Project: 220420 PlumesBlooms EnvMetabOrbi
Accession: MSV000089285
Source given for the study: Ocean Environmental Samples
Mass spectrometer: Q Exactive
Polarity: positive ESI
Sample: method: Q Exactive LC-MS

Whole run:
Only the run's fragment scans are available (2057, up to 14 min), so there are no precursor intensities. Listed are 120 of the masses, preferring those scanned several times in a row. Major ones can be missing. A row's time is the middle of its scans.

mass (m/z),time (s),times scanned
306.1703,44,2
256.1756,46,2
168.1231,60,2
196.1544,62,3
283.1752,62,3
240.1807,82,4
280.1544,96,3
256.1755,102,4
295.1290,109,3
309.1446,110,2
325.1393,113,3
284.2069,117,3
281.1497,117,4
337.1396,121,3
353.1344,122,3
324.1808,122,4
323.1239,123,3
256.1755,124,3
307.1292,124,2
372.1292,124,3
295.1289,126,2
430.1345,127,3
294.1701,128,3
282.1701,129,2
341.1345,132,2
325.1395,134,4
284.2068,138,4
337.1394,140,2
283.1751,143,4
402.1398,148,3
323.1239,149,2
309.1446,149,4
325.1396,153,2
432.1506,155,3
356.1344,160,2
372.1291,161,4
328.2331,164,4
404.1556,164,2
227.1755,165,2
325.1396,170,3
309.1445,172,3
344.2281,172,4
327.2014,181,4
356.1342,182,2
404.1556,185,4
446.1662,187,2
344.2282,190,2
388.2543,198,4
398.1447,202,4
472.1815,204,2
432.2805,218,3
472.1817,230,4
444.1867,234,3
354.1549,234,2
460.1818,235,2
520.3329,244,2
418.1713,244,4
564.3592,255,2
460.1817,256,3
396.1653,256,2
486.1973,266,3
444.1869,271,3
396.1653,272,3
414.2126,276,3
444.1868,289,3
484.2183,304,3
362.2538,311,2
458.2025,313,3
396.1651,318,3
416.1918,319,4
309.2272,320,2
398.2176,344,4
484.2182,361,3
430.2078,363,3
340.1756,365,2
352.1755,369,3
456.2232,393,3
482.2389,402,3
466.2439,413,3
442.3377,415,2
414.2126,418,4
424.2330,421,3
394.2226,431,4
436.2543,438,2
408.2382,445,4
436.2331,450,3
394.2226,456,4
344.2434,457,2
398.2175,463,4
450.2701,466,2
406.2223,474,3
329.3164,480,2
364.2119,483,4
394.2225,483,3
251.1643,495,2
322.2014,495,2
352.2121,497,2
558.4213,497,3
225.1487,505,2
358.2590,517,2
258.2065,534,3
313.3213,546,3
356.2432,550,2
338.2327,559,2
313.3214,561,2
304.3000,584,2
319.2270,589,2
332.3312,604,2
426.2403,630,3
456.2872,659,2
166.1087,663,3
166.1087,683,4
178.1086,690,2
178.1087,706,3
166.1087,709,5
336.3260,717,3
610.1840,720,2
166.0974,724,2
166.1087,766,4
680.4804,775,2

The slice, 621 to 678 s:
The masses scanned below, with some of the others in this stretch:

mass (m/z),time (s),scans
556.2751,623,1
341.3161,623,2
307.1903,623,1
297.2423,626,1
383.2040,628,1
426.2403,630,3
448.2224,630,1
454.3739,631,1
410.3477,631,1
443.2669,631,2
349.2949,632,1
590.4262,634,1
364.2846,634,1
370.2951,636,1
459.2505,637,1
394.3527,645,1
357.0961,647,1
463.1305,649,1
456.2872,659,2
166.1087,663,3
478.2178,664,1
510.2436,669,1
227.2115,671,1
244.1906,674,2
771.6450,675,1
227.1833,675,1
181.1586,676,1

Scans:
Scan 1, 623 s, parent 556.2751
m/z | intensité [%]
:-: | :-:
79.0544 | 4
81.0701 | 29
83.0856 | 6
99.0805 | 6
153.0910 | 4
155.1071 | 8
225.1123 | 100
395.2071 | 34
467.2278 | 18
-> Ion C27H42NO11+, likely [M+NH4]+ of C27H38O11; structure open.
Chance of each structure for C27H38O11 [M+NH4]+:
- C=CC(=O)OCC(CC)(COCCC(=O)OCC(CC)(COC(=O)C=C)COC(=O)C=C)COC(=O)C=C: 46%
- C=CC(=O)OCCC(=O)OCC(CC)(COCC(CC)(COC(=O)C=C)COC(=O)C=C)COC(=O)C=C (in silico): 4%
- none of these: 50%

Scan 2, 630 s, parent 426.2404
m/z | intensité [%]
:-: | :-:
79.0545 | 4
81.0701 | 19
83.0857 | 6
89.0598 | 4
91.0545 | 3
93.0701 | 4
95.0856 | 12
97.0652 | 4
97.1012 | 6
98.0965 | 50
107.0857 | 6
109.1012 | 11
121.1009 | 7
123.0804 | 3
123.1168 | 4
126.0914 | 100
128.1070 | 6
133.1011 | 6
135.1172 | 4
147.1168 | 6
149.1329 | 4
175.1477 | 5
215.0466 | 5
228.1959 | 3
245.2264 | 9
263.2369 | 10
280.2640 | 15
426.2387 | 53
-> Fragments with one fitting formula: 126.0914 C7H12NO+, 109.1012 C8H13+, 98.0965 C6H12N+, 95.0856 C7H11+, 81.0701 C6H9+. Tentative formulas, best first: C22H37NO5P+, score 0.80. The first would be C22H36NO5P as [M+H]+. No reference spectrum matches.

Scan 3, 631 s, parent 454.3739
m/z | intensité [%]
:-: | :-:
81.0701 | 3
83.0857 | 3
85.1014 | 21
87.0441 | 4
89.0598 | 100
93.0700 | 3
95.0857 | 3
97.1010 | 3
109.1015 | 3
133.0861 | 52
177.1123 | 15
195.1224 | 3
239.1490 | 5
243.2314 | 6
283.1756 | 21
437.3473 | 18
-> Mass differences fit NH3 to 437.3473. [M+NH4]+ of C23H48O7; a weak lead is CCCCCCCCCCCOCCOCCOCCOCCOCCOCCO or something close to it.

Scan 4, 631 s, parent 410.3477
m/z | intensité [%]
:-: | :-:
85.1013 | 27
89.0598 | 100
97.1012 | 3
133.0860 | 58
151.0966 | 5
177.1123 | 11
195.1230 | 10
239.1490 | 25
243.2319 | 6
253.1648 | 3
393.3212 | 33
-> Mass differences fit NH3 to 393.3212. [M+NH4]+ of C21H44O6; a weak lead is 2-[2-[2-[2-(2-undecoxyethoxy)ethoxy]ethoxy]ethoxy]ethanol, CCCCCCCCCCCOCCOCCOCCOCCOCCO or something close to it. Class: Organooxygen compounds.

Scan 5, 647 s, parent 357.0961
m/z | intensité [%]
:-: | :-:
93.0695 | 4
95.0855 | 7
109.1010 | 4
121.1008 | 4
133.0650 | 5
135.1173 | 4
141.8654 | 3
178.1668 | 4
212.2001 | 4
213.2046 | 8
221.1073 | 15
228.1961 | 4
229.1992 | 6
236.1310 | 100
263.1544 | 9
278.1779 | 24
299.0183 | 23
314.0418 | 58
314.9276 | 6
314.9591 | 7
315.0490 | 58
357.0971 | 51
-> Mass differences fit C3H6 to 315.0490. Ion formula probably C19H22BrN2+.

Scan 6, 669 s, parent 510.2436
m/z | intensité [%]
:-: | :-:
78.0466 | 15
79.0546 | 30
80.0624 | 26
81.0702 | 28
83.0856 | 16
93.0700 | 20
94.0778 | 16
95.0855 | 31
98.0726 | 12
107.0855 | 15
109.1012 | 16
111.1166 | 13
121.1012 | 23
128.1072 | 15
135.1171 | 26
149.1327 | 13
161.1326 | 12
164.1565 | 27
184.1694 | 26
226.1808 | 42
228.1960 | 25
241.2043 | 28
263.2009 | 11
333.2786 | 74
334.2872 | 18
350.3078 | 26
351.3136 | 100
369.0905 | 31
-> Fragments with one fitting formula: 135.1171 C10H15+, 121.1012 C9H13+, 95.0855 C7H11+, 81.0702 C6H9+, 79.0546 C6H7+. No confident formula. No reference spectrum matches.

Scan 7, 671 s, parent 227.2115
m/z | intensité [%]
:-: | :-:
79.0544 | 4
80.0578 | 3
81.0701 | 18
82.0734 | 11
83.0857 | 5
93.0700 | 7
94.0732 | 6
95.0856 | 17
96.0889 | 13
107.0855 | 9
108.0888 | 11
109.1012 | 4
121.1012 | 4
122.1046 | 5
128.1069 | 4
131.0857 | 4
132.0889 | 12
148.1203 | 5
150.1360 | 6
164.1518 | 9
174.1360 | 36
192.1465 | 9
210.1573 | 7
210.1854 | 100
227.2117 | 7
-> Mass differences fit NH3 to 210.1854. A weak lead: FA 10:1 amide of 1,3-diaminopropane, C13H26N2O, [M+H]+.

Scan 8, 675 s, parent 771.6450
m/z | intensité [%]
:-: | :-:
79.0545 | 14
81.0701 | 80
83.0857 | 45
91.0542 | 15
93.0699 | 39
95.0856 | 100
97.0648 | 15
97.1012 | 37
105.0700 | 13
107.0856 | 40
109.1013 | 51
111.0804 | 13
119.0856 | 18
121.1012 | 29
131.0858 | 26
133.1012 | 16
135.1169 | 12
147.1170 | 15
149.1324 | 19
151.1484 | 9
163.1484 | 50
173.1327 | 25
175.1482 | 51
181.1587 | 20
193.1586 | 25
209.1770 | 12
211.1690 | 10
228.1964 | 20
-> Fragments with one fitting formula: 163.1484 C12H19+, 109.1013 C8H13+, 95.0856 C7H11+, 83.0857 C6H11+, 81.0701 C6H9+. No confident formula. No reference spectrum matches.

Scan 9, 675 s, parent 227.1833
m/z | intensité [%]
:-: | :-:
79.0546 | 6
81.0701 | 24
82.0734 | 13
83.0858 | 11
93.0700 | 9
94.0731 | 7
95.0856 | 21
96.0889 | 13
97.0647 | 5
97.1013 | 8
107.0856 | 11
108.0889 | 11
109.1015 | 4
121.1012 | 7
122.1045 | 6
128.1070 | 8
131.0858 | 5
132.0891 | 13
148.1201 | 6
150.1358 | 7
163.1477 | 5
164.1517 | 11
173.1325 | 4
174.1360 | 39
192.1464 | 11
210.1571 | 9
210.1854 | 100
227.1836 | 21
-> Mass differences fit H2O + NH3 to 192.1464. Fragments with one fitting formula: 97.1013 C7H13+, 95.0856 C7H11+, 83.0858 C6H11+, 81.0701 C6H9+. No confident formula. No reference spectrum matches.

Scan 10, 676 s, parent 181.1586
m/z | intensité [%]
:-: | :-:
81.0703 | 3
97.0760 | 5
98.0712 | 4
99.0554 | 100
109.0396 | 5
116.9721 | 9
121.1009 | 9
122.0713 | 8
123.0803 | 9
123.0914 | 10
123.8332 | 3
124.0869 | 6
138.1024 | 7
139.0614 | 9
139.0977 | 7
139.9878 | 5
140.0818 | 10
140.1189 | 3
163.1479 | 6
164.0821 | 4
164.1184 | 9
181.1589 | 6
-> The ion is C12H21O+. Another ion of the same compound would help confirm this. Some main peaks are unassigned, so the spectrum may be mixed.

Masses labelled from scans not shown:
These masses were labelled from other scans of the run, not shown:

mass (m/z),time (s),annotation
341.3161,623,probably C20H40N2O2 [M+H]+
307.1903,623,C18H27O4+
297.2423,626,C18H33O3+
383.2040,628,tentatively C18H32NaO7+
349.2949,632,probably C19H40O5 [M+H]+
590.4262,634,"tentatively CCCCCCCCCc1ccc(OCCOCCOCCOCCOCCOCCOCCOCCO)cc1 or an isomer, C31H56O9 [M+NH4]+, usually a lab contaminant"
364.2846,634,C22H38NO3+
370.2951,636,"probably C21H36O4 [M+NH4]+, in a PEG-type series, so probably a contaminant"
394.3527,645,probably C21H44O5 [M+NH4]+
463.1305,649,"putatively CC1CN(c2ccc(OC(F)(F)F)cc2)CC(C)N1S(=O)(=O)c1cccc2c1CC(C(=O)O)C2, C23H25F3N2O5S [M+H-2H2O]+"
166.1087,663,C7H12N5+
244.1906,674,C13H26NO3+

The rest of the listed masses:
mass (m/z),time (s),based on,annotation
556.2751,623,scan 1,probably C27H38O11 [M+NH4]+
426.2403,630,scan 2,unlabelled
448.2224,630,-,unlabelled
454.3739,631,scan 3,"tentatively CCCCCCCCCCCOCCOCCOCCOCCOCCOCCO or an isomer, C23H48O7 [M+NH4]+, usually a lab contaminant"
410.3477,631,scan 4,"tentatively 2-[2-[2-[2-(2-undecoxyethoxy)ethoxy]ethoxy]ethoxy]ethanol or an isomer, C21H44O6 [M+NH4]+, usually a lab contaminant"
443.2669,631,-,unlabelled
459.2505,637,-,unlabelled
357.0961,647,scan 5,tentatively C19H22BrN2+
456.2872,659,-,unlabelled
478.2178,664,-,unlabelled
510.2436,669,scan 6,unlabelled
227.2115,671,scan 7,"tentatively FA 10:1 amide of 1,3-diaminopropane, C13H26N2O [M+H]+, usually a lab contaminant"
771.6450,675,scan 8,unlabelled
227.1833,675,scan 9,unlabelled
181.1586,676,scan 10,probably C12H21O+ (the spectrum may be mixed)